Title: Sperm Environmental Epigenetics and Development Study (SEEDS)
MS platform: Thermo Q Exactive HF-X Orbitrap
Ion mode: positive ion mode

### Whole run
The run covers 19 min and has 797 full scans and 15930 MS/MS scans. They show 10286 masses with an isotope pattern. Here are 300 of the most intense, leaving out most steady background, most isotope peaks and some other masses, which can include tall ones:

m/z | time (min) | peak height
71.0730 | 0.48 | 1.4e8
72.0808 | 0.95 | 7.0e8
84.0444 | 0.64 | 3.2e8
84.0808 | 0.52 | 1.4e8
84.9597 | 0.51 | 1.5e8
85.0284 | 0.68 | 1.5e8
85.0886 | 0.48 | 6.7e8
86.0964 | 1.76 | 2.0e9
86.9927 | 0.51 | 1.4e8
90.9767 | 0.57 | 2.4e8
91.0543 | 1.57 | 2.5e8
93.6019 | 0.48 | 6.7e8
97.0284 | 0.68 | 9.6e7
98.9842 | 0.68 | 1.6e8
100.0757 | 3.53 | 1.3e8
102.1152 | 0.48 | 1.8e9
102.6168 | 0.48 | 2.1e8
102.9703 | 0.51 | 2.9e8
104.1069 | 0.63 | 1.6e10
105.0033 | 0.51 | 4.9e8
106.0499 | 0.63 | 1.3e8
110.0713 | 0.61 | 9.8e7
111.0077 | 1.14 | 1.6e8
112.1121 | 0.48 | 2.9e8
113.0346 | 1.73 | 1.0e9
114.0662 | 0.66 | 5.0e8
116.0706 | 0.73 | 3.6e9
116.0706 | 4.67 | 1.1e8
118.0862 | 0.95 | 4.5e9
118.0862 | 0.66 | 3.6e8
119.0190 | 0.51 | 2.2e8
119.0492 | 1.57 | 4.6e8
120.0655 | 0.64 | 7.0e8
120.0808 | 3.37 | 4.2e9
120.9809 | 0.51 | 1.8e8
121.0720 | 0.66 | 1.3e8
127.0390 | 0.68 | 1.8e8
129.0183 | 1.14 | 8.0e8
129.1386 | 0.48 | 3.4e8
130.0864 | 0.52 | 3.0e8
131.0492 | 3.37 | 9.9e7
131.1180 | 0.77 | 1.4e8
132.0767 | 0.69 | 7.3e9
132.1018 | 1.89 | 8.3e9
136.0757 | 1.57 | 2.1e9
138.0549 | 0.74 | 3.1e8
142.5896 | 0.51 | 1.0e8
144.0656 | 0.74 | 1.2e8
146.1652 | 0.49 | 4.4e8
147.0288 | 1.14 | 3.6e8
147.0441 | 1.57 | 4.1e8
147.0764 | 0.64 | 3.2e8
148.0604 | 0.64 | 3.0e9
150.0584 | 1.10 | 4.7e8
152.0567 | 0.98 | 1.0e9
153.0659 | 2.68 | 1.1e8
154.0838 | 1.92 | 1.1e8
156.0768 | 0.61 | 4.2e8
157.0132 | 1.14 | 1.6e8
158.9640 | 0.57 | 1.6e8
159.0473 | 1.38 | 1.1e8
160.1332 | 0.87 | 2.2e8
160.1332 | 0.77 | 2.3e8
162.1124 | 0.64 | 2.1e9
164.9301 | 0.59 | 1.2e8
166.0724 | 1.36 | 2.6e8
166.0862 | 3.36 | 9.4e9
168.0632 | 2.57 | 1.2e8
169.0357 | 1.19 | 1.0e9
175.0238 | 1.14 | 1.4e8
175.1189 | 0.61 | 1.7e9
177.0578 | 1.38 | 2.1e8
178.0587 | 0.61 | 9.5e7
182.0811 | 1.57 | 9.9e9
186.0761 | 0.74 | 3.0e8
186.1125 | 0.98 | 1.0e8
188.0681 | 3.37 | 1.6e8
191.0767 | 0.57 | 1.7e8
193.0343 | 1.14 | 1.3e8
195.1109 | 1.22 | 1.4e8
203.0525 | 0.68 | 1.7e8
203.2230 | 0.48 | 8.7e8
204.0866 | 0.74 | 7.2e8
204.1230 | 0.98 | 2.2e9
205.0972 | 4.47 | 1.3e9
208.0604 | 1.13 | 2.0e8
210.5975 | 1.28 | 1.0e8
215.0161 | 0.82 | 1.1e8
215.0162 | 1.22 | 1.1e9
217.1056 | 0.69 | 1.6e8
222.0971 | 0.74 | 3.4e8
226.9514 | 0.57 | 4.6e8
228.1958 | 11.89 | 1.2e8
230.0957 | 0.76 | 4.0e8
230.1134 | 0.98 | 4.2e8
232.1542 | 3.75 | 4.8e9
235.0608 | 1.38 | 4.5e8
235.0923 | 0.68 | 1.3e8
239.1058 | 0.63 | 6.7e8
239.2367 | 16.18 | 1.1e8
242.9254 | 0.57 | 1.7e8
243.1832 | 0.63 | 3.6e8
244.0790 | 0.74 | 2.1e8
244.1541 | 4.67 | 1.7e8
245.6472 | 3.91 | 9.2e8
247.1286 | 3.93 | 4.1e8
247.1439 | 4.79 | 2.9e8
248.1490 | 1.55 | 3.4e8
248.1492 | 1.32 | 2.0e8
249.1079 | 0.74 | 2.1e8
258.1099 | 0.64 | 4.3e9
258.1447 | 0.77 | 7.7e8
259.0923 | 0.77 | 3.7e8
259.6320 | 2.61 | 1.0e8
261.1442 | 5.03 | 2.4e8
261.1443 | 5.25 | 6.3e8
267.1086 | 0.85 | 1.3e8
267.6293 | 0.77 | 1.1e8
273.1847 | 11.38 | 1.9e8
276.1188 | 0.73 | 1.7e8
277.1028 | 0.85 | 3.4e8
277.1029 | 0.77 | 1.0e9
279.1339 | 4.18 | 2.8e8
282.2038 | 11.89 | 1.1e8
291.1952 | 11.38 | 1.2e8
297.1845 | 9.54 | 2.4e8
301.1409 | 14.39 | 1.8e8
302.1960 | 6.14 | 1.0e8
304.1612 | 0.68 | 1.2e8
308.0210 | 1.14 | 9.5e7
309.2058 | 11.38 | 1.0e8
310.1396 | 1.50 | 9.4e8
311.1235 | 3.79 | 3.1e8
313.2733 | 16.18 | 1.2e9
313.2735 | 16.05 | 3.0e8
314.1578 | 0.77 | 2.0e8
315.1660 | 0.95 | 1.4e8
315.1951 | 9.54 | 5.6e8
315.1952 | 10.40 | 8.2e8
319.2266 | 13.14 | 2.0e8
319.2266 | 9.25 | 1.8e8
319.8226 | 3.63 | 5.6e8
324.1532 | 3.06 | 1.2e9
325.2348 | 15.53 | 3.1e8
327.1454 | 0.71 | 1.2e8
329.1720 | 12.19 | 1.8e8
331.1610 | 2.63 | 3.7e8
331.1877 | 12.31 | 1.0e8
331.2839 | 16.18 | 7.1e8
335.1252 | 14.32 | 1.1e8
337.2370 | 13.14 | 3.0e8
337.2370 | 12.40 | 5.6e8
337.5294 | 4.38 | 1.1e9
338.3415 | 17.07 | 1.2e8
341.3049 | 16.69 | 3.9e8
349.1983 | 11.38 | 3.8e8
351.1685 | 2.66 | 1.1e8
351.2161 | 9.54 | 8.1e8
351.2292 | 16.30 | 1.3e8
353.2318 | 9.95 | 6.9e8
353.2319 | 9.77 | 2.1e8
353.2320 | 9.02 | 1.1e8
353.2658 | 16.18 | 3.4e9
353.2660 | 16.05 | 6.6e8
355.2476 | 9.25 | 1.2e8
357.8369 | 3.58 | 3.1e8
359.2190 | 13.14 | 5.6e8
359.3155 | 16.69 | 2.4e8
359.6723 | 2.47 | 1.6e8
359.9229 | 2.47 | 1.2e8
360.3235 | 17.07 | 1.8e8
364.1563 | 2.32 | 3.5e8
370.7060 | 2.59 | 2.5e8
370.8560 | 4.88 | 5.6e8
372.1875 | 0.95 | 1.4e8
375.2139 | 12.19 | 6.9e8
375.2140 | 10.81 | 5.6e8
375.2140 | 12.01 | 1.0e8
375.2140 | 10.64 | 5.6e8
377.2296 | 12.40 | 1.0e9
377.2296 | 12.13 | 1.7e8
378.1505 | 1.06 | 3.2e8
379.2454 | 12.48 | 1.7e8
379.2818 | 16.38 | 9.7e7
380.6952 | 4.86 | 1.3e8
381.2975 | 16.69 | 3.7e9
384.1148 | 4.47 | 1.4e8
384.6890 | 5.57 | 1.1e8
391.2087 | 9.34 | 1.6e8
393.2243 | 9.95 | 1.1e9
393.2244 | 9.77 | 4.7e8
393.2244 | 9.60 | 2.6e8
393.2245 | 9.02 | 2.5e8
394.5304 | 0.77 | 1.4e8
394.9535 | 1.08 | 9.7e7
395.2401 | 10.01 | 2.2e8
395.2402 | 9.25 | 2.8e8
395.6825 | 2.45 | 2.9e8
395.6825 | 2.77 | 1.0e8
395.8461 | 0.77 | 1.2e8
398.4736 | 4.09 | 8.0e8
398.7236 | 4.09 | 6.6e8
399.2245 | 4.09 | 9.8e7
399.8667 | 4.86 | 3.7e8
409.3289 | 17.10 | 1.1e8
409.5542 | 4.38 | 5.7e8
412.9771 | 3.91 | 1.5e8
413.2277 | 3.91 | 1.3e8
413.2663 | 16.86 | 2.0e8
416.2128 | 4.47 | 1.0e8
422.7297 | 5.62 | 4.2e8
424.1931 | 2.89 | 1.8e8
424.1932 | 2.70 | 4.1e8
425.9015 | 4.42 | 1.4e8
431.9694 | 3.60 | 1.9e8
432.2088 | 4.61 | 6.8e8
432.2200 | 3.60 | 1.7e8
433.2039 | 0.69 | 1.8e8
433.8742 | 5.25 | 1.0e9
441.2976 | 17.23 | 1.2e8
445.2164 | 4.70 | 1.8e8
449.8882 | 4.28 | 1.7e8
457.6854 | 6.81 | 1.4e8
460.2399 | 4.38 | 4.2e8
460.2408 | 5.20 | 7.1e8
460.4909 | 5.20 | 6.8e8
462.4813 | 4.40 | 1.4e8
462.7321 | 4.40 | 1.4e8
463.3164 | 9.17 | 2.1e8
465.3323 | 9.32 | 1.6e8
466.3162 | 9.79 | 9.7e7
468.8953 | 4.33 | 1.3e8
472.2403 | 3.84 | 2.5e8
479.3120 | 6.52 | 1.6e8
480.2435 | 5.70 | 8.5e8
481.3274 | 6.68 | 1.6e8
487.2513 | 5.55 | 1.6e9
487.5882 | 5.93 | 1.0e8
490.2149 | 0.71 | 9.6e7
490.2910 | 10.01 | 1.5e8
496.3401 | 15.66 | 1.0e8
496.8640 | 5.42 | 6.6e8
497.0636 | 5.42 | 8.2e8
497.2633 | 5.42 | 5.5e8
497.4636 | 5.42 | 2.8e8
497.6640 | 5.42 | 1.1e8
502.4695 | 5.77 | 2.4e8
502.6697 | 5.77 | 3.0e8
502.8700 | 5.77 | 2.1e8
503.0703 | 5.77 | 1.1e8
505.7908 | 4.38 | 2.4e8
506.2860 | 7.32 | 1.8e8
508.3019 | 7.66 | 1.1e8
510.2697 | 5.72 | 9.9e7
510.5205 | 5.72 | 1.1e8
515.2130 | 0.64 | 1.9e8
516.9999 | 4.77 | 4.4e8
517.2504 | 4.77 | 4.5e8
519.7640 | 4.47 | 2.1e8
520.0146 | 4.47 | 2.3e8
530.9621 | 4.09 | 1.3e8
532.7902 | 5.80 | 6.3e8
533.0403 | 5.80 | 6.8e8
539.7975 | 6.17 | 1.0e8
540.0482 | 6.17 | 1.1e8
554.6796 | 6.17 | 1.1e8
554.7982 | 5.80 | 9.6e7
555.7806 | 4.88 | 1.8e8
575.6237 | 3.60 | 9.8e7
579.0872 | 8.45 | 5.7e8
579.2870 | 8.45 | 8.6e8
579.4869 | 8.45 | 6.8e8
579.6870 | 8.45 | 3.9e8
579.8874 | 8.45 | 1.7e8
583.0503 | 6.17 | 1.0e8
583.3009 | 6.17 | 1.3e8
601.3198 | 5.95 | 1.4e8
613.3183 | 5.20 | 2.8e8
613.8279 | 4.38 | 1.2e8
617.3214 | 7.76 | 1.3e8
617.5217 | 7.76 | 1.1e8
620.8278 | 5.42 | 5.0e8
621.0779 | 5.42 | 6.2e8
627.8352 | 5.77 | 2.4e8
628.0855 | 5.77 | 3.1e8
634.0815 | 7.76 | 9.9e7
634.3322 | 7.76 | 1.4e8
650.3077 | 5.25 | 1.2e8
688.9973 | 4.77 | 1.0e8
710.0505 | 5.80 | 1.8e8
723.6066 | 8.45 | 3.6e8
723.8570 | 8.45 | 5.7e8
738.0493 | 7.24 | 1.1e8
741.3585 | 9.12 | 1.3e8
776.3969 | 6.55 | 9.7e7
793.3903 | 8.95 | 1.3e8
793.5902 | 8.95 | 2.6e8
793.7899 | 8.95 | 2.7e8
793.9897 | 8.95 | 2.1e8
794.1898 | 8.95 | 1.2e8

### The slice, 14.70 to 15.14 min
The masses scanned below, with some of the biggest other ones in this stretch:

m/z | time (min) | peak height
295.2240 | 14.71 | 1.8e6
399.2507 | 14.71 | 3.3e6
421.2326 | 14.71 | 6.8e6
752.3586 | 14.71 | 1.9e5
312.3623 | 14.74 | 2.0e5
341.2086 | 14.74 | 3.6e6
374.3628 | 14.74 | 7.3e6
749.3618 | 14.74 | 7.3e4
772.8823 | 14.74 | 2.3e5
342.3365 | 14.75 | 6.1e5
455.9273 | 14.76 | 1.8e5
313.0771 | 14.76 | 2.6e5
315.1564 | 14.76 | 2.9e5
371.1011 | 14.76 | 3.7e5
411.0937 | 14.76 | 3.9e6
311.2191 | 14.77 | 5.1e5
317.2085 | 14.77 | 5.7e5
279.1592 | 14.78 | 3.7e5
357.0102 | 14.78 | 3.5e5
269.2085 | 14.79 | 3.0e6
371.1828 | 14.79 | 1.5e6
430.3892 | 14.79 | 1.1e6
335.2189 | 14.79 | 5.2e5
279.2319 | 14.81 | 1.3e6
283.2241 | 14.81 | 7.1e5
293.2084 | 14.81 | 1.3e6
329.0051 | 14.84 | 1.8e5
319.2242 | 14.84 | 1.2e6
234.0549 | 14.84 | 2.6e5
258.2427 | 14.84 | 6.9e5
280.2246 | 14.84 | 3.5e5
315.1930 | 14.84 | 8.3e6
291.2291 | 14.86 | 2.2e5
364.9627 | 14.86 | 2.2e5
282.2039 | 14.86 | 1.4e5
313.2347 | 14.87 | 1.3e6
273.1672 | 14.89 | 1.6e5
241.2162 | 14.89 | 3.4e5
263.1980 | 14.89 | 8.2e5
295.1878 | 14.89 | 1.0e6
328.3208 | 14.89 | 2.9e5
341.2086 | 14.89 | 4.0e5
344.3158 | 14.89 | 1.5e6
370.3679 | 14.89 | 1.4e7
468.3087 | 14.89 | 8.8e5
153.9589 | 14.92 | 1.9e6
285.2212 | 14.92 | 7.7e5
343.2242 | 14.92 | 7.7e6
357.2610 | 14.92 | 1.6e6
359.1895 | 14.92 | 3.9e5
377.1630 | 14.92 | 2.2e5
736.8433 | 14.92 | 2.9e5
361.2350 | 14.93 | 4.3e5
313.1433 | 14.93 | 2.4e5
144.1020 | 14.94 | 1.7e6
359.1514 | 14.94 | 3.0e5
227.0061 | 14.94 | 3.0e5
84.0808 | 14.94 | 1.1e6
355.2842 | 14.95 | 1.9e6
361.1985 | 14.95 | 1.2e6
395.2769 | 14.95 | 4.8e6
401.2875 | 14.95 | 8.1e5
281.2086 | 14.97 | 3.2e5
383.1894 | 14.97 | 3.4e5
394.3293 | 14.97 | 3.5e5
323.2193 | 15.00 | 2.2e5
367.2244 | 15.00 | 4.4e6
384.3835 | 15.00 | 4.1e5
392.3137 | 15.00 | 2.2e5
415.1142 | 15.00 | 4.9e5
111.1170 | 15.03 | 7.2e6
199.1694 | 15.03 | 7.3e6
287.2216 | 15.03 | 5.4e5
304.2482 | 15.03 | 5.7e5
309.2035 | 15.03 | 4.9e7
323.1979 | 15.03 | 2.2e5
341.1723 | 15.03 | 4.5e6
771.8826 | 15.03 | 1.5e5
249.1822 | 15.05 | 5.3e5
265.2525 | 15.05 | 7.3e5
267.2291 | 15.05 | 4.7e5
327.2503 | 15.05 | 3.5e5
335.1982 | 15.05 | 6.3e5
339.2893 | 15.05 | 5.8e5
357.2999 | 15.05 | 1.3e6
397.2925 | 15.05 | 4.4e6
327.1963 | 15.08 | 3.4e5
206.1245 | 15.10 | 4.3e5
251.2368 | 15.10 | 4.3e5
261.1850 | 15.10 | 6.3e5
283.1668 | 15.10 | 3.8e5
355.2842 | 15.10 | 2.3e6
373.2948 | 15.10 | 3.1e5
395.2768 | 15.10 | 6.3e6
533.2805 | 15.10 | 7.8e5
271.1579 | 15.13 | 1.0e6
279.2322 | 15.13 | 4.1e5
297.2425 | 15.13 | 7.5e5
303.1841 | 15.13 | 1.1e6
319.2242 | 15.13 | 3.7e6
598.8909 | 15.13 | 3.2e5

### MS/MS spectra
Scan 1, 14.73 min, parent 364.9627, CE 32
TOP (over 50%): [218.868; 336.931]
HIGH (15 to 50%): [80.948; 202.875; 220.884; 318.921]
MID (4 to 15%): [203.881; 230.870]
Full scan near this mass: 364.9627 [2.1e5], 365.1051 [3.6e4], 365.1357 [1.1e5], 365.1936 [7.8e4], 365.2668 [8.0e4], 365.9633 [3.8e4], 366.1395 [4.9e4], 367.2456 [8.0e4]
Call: Reads as inorganic or metal-containing ion. Confidence 0.80. The spectrum may be mixed.

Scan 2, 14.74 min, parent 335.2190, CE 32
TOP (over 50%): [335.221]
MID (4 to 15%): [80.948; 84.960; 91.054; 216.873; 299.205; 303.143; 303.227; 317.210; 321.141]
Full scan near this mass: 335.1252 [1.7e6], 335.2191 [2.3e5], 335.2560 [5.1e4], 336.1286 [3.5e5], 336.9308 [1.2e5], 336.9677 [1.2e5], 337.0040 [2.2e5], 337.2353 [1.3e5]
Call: Tentative composition C18H32NaO4+. The spectrum may be mixed.

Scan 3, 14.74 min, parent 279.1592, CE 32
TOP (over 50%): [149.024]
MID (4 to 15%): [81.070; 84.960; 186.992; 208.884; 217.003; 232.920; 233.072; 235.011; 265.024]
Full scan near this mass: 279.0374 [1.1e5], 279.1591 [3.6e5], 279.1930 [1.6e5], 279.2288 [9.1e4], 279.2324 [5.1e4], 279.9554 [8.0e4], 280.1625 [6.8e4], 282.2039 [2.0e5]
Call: Likely formula C16H22O4 ([M+H]+, ion C16H23O4+). Confidence 0.80. The spectrum may be mixed.
Candidates for C16H22O4 [M+H]+, with the chance of each: 26% Dibutyl phthalate, CCCCOC(=O)c1ccccc1C(=O)OCCCC | 18% O=C1CCC2(CC1)OOC1(O2)C2CC3CC(C2)CC1C3 | 7% Diisobutyl phthalate, CC(C)COC(=O)c1ccccc1C(=O)OCC(C)C | 3% Octyl hydrogen phthalate, CCCCCCCCOC(=O)c1ccccc1C(=O)O | 46% other
Peaks: m/z 149.024 C8H5O3+ | m/z 81.070 C6H9+

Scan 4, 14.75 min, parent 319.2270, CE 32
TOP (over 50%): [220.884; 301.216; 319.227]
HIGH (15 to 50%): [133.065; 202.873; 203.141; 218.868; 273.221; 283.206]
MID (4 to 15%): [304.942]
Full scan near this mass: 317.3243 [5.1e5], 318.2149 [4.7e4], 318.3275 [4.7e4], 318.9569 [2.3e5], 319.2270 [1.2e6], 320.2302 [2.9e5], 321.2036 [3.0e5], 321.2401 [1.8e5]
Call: Ion formula C20H31O3+; adduct and structure open. Confidence 1.00.
Candidates, with the chance of each: 46% PGB1, CCCCCC(O)C=CC1=C(CCCCCCC(=O)O)C(=O)CC1 as [M+H-H2O]+ | 12% alprostadil, CCCCCC(O)C=CC1C(O)CC(=O)C1CCCCCCC(=O)O as [M+H-2H2O]+ | 10% CCCCCC(O)C=CC1=C(CCCCCCC(=O)O)CCC1=O as [M+H-H2O]+ | 4% CCCCCC1C(=O)C=CC1C=CC(O)CCCCCCC(=O)O as [M+H-H2O]+ | 3% CCCCCC1=C(C=CC(O)CCCCCCC(=O)O)C(=O)CC1 as [M+H-H2O]+ | 25% other
Peaks: m/z 319.227 C20H31O3+ precursor | m/z 301.216 C20H29O2+ | m/z 283.206 C20H27O+ | m/z 273.221 C19H29O+ | m/z 133.065 C9H9O+

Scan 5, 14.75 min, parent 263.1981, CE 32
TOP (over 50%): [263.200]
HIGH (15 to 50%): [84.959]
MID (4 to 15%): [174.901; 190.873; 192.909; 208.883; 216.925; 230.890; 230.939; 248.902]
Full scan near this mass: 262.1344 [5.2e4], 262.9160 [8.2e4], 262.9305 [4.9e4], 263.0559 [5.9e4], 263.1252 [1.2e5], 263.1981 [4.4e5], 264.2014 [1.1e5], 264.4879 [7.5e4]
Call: Reads as inorganic or metal-containing ion. Confidence 0.80.

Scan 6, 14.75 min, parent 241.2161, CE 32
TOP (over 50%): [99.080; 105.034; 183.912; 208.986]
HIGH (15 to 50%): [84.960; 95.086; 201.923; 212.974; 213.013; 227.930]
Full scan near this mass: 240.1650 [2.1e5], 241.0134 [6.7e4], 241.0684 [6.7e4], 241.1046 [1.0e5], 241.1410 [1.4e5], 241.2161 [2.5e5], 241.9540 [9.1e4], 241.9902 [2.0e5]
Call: Small ions: 99.080 C6H11O+, 95.086 C7H11+. No formula scored well. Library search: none. The spectrum may be mixed.

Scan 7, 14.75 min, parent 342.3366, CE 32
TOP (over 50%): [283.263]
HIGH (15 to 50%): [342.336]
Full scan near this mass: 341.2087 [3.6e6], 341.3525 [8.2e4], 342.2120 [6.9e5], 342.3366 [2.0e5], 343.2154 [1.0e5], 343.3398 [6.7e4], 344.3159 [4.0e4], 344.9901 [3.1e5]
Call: Tentatively hexadecanoylcholine, CCCCCCCCCCCCCCCC(=O)OCC[N+](C)(C)C or a related isomer (C21H44NO2, [M]+). Confidence 0.52. The spectrum may be mixed.
Candidates for C21H44NO2 [M]+, with the chance of each: 41% hexadecanoylcholine, CCCCCCCCCCCCCCCC(=O)OCC[N+](C)(C)C | 59% other
Peaks: m/z 342.336 C21H44NO2+ precursor | m/z 283.263 C18H35O2+

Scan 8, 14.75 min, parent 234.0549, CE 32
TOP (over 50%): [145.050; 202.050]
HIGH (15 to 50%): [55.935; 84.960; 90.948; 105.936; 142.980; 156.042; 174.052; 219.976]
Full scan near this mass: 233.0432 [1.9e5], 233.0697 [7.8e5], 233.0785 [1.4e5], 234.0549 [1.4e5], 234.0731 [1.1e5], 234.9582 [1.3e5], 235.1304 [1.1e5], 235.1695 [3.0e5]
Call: Small ions: 145.050 C6H9O4+. No formula scored well. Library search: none. The spectrum may be mixed.

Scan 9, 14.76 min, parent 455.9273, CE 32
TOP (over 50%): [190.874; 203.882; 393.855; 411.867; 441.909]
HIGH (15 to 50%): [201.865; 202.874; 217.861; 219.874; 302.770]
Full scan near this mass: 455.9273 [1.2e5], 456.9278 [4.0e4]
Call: Reads as inorganic or metal-containing ion. Confidence 0.80.

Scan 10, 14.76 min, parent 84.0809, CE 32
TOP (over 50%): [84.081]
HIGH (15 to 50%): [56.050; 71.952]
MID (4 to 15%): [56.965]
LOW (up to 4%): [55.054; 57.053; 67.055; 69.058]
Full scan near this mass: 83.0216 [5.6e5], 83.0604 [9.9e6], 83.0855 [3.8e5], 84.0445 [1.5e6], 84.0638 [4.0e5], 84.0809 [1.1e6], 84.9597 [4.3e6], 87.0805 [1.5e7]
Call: Ion formula C5H10N+; adduct and structure open. Confidence 1.00.
Candidates, with the chance of each: 19% Prolinol, OCC1CCCN1 as [M+H-H2O]+ | 10% piperidin-3-ol, OC1CCCNC1 as [M+H-H2O]+ | 5% Tetrahydropyridine, C1=CNCCC1 as [M+H]+ | 66% other
Peaks: m/z 84.081 C5H10N+ precursor | m/z 67.055 C5H7+ | m/z 56.050 C3H6N+ | m/z 55.054 C4H7+

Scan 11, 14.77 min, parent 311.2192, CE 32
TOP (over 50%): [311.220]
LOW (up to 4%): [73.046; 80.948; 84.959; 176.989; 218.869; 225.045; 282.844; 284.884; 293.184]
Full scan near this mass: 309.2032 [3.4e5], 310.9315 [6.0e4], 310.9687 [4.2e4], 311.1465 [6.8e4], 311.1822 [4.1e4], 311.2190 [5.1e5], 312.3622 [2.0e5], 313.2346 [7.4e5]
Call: Tentative composition C16H32NaO4+. This scan alone may not settle the call.

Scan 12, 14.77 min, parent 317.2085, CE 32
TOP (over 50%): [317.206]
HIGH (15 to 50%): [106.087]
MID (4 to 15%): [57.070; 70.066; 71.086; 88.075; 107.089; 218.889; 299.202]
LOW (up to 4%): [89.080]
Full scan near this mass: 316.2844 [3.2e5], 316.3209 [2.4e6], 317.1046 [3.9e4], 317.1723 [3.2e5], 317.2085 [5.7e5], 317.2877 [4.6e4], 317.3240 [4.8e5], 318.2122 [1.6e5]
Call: Small ions: 106.087 C4H12NO2+, 88.075 C4H10NO+, 71.086 C5H11+, 70.066 C4H8N+, 57.070 C4H9+. Possible markers: 70.066 (proline immonium). No formula scored well. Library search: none. The spectrum may be mixed.

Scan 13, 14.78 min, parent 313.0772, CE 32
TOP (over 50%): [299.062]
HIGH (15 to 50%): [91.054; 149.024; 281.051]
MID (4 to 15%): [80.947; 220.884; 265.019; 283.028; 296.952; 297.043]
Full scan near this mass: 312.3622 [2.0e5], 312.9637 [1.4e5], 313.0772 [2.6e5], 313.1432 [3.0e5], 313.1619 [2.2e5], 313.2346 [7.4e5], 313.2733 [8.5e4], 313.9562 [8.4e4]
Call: Small ions: 91.054 C7H7+. Possible markers: 91.054 (benzyl or tropylium). No formula scored well. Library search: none. The spectrum may be mixed.

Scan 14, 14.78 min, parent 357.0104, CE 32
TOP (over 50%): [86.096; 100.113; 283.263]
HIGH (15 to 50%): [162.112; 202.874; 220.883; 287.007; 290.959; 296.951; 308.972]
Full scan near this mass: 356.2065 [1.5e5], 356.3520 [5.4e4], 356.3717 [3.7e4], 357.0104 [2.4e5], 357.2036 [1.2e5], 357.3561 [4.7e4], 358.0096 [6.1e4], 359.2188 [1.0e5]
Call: Reads as inorganic or metal-containing ion. Confidence 0.80. The spectrum may be mixed.

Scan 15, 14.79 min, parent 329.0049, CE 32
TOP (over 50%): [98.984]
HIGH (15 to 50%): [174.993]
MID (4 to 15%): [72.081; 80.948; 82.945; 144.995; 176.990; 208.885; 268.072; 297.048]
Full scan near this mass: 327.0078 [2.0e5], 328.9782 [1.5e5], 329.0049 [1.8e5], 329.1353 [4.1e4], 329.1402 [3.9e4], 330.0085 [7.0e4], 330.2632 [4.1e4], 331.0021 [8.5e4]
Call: Reads as inorganic or metal-containing ion. Confidence 0.80. The spectrum may be mixed.

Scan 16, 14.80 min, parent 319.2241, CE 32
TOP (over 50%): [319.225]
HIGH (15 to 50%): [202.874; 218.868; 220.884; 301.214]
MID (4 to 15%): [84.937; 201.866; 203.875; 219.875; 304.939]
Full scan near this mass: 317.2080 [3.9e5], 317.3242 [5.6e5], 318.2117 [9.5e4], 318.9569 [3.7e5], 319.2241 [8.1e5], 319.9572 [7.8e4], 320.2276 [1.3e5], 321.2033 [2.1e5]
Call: Tentative composition C18H32NaO3+. This ion alone may not settle the call.

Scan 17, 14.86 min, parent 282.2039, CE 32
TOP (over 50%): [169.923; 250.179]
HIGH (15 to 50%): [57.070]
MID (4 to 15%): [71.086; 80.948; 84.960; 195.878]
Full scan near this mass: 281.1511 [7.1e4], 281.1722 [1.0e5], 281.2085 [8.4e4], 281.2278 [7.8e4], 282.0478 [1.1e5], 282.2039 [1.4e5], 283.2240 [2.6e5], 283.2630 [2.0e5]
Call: Neutral losses: CH4O to 250.179. Small ions: 71.086 C5H11+, 57.070 C4H9+. No formula scored well. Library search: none.

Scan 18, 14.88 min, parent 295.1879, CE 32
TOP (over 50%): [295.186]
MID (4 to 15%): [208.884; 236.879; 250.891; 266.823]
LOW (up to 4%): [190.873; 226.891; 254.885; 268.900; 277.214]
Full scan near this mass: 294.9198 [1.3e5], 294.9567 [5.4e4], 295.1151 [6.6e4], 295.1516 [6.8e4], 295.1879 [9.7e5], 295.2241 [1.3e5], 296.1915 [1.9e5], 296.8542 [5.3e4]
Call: Reads as inorganic or metal-containing ion. Confidence 0.80.

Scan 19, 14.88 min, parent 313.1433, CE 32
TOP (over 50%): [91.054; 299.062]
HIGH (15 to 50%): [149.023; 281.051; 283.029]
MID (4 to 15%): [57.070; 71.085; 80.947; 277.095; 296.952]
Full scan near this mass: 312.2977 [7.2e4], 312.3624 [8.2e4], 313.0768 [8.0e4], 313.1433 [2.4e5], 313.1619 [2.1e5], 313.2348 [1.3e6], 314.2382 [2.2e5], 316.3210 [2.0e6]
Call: Small ions: 91.054 C7H7+, 71.085 C5H11+, 57.070 C4H9+. Possible markers: 91.054 (benzyl or tropylium). No formula scored well. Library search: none. The spectrum may be mixed.

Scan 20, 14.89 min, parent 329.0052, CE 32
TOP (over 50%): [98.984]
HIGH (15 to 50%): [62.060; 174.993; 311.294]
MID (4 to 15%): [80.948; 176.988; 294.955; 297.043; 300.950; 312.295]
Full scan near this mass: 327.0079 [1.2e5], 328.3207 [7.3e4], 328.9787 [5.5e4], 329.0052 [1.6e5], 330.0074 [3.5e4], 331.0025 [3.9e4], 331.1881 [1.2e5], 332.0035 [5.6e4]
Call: Reads as inorganic or metal-containing ion. This scan alone may not settle the call. Confidence 0.78.

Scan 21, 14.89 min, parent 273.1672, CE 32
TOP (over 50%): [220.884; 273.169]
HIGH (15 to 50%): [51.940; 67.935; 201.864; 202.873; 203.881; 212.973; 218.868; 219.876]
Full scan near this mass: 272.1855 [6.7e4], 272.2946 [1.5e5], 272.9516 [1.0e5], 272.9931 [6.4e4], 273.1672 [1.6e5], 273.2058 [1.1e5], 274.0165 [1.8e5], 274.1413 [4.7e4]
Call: Reads as inorganic or metal-containing ion. Confidence 0.80. The spectrum may be mixed.

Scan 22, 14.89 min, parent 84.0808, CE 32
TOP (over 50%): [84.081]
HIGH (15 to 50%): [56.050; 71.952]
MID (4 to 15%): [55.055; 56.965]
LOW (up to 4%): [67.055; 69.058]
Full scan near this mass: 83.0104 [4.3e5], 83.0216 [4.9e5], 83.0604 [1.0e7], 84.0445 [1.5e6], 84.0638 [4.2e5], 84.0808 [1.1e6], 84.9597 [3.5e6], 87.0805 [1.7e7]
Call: Ion formula C5H10N+; adduct and structure open. Confidence 1.00.
Candidates, with the chance of each: 19% Prolinol, OCC1CCCN1 as [M+H-H2O]+ | 10% piperidin-3-ol, OC1CCCNC1 as [M+H-H2O]+ | 5% Tetrahydropyridine, C1=CNCCC1 as [M+H]+ | 66% other
Peaks: m/z 84.081 C5H10N+ precursor | m/z 67.055 C5H7+ | m/z 56.050 C3H6N+ | m/z 55.055 C4H7+

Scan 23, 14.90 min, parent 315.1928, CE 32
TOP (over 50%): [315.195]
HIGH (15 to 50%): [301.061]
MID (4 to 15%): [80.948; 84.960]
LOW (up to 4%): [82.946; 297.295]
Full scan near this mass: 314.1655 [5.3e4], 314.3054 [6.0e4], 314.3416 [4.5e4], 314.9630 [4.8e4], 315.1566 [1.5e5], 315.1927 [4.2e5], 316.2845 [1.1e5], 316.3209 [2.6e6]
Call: Tentative composition C18H28NaO3+. This ion alone may not settle the call.

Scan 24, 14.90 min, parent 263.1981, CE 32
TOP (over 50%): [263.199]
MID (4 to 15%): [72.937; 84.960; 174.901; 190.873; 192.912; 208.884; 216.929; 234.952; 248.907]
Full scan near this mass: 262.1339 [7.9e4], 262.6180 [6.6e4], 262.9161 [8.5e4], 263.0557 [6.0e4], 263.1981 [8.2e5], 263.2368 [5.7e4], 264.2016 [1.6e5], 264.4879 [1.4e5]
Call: Reads as inorganic or metal-containing ion. Confidence 0.80.

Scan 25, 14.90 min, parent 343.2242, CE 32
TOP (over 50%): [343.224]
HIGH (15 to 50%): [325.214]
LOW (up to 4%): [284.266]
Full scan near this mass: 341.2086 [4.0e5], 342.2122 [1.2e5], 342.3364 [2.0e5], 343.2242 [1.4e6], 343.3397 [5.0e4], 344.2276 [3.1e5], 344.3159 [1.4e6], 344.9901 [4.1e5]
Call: Tentative composition C20H32NaO3+. Confidence 0.65.
Candidates for C20H32O3 [M+Na]+, with the chance of each: 4% Isonerylgeraniol-18-oic acid, CC(C)=CCCC(=CCCC(C)=CCCC(C)=CCO)C(=O)O | 4% CC(C)=CCCC(=CCCC(C=O)=CCCC(C)=CCO)CO | 3% omega-hydroxygeranylgeranic acid, CC(=CCCC(C)=CCCC(C)=CCCC(C)=CC(=O)O)CO | 89% other
Peaks: m/z 343.224 C20H32NaO3+ precursor | m/z 325.214 C20H30NaO2+

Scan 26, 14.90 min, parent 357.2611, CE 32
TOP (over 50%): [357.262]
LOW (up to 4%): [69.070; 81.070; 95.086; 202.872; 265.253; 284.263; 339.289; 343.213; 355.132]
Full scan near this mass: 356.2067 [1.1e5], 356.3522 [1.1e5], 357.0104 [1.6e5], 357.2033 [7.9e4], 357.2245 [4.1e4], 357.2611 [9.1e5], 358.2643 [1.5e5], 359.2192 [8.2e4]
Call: Ion formula C18H38NaO5+; adduct and structure open. Confidence 0.98. Likely class: Organooxygen compounds. This ion alone may not settle the call.
Peaks: m/z 357.262 C18H38NaO5+ precursor | m/z 265.253 C18H33O+ | m/z 95.086 C7H11+ | m/z 81.070 C6H9+ | m/z 69.070 C5H9+

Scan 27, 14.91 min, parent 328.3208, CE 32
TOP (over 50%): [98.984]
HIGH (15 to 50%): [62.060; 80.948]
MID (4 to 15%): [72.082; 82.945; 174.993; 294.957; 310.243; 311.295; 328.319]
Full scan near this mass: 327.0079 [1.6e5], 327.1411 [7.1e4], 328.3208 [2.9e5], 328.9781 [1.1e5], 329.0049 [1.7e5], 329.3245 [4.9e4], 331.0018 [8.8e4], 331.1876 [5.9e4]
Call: Tentative composition C20H42NO2+. Much of the strong signal is not assigned to this ion.

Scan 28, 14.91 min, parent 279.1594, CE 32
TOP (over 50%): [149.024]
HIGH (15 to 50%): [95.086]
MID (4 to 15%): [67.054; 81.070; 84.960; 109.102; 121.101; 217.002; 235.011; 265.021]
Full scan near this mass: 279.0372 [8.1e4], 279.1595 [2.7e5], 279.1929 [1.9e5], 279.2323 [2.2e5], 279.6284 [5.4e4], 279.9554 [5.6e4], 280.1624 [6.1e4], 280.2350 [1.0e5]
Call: Ion formula C16H23O4+; adduct and structure open. Confidence 0.99. Likely class: Benzene and substituted derivatives.
Candidates for C16H22O4 [M+H]+, with the chance of each: 10% Dibutyl phthalate, CCCCOC(=O)c1ccccc1C(=O)OCCCC | 5% Diisobutyl phthalate, CC(C)COC(=O)c1ccccc1C(=O)OCC(C)C | 3% Octyl hydrogen phthalate, CCCCCCCCOC(=O)c1ccccc1C(=O)O | 82% other
Peaks: m/z 149.024 C8H5O3+ | m/z 121.101 C9H13+ | m/z 109.102 C8H13+ | m/z 95.086 C7H11+ | m/z 81.070 C6H9+ | m/z 67.054 C5H7+

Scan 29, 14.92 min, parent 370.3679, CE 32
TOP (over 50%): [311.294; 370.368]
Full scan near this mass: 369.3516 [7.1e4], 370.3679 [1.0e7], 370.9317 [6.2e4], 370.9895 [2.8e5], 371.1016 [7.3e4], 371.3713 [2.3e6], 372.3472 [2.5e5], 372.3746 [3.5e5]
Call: [M]+ of C23H48NO2; probably Choline stearate, CCCCCCCCCCCCCCCCCC(=O)OCC[N+](C)(C)C or a near isomer. Confidence 0.79. Likely class: Organonitrogen compounds.
Peaks: m/z 370.368 C23H48NO2+ precursor | m/z 311.294 C20H39O2+

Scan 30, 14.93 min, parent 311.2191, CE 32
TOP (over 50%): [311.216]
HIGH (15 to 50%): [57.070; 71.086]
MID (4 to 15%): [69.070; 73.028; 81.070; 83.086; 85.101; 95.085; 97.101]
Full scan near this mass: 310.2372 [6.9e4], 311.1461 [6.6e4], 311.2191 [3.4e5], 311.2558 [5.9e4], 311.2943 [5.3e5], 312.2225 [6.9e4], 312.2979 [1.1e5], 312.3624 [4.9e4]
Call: Tentative composition C16H32NaO4+. Confidence 0.77. The spectrum may be mixed.
Peaks: m/z 311.216 C16H32NaO4+ precursor | m/z 97.101 C7H13+ | m/z 95.085 C7H11+ | m/z 85.101 C6H13+ | m/z 83.086 C6H11+ | m/z 81.070 C6H9+ | m/z 73.028 C3H5O2+ | m/z 71.086 C5H11+ | m/z 69.070 C5H9+ | m/z 57.070 C4H9+

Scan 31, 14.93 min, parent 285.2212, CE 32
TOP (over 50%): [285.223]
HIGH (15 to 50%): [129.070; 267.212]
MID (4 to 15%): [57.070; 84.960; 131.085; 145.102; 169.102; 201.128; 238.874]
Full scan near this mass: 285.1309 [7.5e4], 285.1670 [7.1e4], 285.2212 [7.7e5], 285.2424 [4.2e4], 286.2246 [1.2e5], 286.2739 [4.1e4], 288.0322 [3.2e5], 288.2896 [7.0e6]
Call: Small ions: 169.102 C13H13+, 131.085 C10H11+, 129.070 C10H9+, 57.070 C4H9+. No formula scored well. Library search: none.

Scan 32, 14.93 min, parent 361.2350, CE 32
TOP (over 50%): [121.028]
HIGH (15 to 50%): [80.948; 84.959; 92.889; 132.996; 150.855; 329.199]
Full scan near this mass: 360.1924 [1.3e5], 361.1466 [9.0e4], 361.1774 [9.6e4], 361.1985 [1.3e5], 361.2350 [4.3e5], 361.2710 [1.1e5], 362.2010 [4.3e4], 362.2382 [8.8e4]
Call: Ion formula C20H34NaO4+; adduct and structure open. This ion alone may not settle the call.

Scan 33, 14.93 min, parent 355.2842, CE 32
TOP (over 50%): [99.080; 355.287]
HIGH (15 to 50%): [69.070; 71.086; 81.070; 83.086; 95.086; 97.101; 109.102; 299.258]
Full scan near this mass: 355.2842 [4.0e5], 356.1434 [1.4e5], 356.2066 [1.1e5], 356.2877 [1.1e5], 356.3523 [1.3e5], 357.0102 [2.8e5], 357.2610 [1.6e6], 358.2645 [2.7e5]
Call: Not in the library, but it fragments like MG 18:3 offset by +2.0157 = +H2. Formula C21H38O4, [M+H]+. The formula is firmer than the structure.
Peaks: m/z 355.287 C21H39O4+ precursor | m/z 109.102 C8H13+ | m/z 99.080 C6H11O+ | m/z 97.101 C7H13+ | m/z 95.086 C7H11+ | m/z 83.086 C6H11+ | m/z 81.070 C6H9+ | m/z 71.086 C5H11+ | m/z 69.070 C5H9+

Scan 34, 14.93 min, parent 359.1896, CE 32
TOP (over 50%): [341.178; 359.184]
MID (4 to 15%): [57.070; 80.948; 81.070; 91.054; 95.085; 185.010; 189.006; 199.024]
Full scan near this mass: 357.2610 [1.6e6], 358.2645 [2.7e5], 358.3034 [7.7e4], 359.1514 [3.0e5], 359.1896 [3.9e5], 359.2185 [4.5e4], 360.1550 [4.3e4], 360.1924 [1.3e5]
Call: Small ions: 95.085 C7H11+, 91.054 C7H7+, 81.070 C6H9+, 57.070 C4H9+. No formula scored well. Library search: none.

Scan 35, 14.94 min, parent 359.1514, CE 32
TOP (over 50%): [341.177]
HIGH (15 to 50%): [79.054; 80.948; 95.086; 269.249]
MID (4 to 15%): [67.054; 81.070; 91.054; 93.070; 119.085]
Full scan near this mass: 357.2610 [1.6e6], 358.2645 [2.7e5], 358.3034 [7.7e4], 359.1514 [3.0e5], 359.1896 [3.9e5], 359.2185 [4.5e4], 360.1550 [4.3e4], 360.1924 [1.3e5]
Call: Small ions: 119.085 C9H11+, 95.086 C7H11+, 93.070 C7H9+, 91.054 C7H7+, 81.070 C6H9+, 79.054 C6H7+, 67.054 C5H7+. No formula scored well. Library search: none. The spectrum may be mixed.

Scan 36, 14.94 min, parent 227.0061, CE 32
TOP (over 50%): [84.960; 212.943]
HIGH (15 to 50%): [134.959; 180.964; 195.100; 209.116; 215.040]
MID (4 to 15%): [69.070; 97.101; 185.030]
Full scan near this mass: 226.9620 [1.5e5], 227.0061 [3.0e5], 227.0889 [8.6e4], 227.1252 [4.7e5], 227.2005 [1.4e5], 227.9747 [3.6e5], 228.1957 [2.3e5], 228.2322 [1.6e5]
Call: No formula scored well. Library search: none. The spectrum may be mixed.

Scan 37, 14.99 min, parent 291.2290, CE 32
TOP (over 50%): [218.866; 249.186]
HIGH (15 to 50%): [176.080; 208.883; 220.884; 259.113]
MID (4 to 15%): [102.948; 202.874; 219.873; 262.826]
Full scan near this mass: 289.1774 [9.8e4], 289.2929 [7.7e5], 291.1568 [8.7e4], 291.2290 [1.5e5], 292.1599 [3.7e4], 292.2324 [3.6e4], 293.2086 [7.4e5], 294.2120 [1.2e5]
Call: No formula scored well. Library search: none.

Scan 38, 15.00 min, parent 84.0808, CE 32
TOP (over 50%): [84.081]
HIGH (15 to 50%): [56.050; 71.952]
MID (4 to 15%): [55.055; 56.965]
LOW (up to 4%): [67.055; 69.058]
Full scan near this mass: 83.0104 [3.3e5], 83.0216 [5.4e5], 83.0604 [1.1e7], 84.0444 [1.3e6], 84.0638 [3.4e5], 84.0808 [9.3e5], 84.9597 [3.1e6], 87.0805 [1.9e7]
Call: Ion formula C5H10N+; adduct and structure open. Confidence 1.00.
Candidates, with the chance of each: 19% Prolinol, OCC1CCCN1 as [M+H-H2O]+ | 10% piperidin-3-ol, OC1CCCNC1 as [M+H-H2O]+ | 5% Tetrahydropyridine, C1=CNCCC1 as [M+H]+ | 66% other
Peaks: m/z 84.081 C5H10N+ precursor | m/z 67.055 C5H7+ | m/z 56.050 C3H6N+ | m/z 55.055 C4H7+

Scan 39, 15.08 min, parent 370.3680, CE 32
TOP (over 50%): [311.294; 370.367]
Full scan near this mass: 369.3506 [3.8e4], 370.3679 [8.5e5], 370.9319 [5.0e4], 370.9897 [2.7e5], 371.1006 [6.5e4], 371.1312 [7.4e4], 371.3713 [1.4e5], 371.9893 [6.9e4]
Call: [M]+ of C23H48NO2; probably Choline stearate, CCCCCCCCCCCCCCCCCC(=O)OCC[N+](C)(C)C or a near isomer. Confidence 0.79.
Peaks: m/z 370.367 C23H48NO2+ precursor | m/z 311.294 C20H39O2+

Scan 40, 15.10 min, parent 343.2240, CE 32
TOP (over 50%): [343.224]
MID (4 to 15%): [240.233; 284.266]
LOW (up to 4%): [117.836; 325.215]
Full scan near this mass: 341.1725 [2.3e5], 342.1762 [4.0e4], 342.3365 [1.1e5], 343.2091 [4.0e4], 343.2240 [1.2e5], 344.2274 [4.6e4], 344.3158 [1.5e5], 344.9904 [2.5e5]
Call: Tentative composition C20H32NaO3+. This scan alone may not settle the call.

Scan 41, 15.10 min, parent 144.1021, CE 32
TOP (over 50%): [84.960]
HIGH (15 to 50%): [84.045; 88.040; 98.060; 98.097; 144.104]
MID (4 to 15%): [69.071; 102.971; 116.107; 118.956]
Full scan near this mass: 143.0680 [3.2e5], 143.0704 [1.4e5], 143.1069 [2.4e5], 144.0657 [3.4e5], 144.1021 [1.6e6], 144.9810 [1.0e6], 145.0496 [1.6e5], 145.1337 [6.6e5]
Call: Ion formula C7H14NO2+; adduct and structure open.

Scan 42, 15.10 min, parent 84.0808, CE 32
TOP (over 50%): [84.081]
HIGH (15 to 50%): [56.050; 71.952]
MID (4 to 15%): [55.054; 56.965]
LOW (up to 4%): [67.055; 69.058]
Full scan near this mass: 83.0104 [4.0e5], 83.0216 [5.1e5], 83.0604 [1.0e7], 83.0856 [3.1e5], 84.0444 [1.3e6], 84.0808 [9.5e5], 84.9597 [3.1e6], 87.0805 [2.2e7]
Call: Ion formula C5H10N+; adduct and structure open. Confidence 1.00.
Candidates, with the chance of each: 19% Prolinol, OCC1CCCN1 as [M+H-H2O]+ | 10% piperidin-3-ol, OC1CCCNC1 as [M+H-H2O]+ | 5% Tetrahydropyridine, C1=CNCCC1 as [M+H]+ | 66% other
Peaks: m/z 84.081 C5H10N+ precursor | m/z 67.055 C5H7+ | m/z 56.050 C3H6N+ | m/z 55.054 C4H7+

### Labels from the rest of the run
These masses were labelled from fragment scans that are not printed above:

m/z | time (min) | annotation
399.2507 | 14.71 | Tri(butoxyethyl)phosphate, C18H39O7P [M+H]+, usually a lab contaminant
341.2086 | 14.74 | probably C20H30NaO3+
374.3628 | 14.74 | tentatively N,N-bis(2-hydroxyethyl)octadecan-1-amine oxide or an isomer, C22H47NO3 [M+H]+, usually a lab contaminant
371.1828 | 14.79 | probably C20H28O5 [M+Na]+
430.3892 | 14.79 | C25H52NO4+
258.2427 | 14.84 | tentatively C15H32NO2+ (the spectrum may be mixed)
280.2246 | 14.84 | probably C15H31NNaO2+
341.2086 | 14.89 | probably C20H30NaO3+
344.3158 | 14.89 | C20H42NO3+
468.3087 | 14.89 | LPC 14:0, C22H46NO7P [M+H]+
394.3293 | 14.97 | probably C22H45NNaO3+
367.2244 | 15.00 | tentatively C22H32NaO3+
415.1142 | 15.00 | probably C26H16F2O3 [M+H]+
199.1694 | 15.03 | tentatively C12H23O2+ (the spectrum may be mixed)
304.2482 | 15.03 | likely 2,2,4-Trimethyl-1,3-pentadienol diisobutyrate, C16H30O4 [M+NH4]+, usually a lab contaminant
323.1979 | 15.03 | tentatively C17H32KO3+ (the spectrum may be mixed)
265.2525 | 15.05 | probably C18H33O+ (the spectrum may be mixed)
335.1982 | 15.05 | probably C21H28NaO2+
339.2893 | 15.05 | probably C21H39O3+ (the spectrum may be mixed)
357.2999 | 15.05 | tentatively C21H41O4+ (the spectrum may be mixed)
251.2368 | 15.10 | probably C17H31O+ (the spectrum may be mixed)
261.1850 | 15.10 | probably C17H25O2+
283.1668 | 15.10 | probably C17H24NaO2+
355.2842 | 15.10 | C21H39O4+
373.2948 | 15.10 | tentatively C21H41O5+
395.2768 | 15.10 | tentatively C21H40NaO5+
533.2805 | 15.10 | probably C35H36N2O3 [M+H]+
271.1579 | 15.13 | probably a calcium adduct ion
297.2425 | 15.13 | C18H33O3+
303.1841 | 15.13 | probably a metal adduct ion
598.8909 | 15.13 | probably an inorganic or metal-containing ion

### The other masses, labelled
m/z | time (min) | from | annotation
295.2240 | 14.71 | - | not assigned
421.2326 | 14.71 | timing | probably [M+Na]+ of the molecule that gives 399.2507 (Tri(butoxyethyl)phosphate), usually a lab contaminant
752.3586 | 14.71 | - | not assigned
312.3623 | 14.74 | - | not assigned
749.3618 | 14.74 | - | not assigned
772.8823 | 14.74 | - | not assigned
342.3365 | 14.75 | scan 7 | tentatively hexadecanoylcholine or an isomer, C21H44NO2 [M]+ (the spectrum may be mixed)
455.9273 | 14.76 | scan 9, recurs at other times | probably an inorganic or metal-containing ion (perhaps background, or a peak's tail)
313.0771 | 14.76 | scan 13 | not assigned
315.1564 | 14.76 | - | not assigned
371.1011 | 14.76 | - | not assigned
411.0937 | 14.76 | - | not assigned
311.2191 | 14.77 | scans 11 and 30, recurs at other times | tentatively C16H32NaO4+ (perhaps background, or a peak's tail)
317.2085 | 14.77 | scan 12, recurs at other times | not assigned (perhaps background, or a peak's tail)
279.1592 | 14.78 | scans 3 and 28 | probably C16H22O4 [M+H]+ (the spectrum may be mixed)
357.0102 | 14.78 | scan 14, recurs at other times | probably an inorganic or metal-containing ion (perhaps background, or a peak's tail)
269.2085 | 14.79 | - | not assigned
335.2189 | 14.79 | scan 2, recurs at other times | tentatively C18H32NaO4+ (the spectrum may be mixed) (perhaps background, or a peak's tail)
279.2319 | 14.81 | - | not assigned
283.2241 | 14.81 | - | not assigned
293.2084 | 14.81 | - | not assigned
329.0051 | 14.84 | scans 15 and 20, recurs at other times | probably an inorganic or metal-containing ion (perhaps background, or a peak's tail)
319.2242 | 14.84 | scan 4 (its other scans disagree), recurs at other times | C20H31O3+ (perhaps background, or a peak's tail)
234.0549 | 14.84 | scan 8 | not assigned
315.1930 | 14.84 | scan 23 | tentatively C18H28NaO3+
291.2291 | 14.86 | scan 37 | not assigned
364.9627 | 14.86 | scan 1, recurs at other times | probably an inorganic or metal-containing ion (perhaps background, or a peak's tail)
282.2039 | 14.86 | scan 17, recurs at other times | not assigned (perhaps background, or a peak's tail)
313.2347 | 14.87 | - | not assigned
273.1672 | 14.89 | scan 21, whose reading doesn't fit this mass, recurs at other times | not assigned (perhaps background, or a peak's tail)
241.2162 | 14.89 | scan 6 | not assigned
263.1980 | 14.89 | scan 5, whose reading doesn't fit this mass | not assigned
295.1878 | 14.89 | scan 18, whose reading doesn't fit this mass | not assigned
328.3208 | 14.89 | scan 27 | tentatively C20H42NO2+ (the spectrum may be mixed)
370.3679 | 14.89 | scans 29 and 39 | likely Choline stearate or an isomer, C23H48NO2 [M]+
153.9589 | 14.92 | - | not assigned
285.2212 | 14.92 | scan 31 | not assigned
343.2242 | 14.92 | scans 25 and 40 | tentatively C20H32NaO3+
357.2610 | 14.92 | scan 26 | probably C18H38NaO5+
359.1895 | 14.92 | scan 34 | not assigned
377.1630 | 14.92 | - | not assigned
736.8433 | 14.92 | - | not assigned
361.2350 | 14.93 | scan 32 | probably C20H34NaO4+
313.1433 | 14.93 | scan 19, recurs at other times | not assigned (perhaps background, or a peak's tail)
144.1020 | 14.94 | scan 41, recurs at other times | probably C7H14NO2+ (perhaps background, or a peak's tail)
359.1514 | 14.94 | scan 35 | not assigned
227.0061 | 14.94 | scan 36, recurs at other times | not assigned (perhaps background, or a peak's tail)
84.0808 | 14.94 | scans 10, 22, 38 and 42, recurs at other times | C5H10N+ (perhaps background, or a peak's tail)
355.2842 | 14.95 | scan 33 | probably C21H38O4 [M+H]+
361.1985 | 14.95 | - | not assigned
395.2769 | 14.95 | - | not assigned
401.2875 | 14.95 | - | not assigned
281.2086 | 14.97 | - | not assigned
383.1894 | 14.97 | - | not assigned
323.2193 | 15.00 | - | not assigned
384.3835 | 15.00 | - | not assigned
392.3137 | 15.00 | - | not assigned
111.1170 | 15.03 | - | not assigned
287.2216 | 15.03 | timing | probably [M+H]+ of the molecule that gives 304.2482 (C16H30O4), usually a lab contaminant
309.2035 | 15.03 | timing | probably [M+Na]+ of the molecule that gives 304.2482 (C16H30O4), usually a lab contaminant
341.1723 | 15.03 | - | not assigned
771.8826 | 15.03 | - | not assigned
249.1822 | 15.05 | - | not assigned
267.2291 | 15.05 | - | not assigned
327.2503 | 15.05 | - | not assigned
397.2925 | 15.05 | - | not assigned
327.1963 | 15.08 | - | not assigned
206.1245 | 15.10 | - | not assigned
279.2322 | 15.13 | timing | probably [M+H-H2O]+ of the molecule that gives 297.2425 (C18H32O3)
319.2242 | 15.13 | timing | probably [M+Na]+ of the molecule that gives 297.2425 (C18H32O3)

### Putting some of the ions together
- At 14.71 min, 2 masses probably come from one molecule, Tri(butoxyethyl)phosphate (C18H39O7P), usually a lab contaminant: 399.2507 [M+H]+ and 421.2326 [M+Na]+.
- At 15.03 min, 3 masses probably come from one molecule, likely 2,2,4-Trimethyl-1,3-pentadienol diisobutyrate (C16H30O4), usually a lab contaminant: 304.2482 [M+NH4]+, 287.2216 [M+H]+ and 309.2035 [M+Na]+.
- At 15.13 min, 3 masses probably come from one molecule, C18H32O3: 297.2425 [M+H]+, 319.2242 [M+Na]+ and 279.2322 [M+H-H2O]+.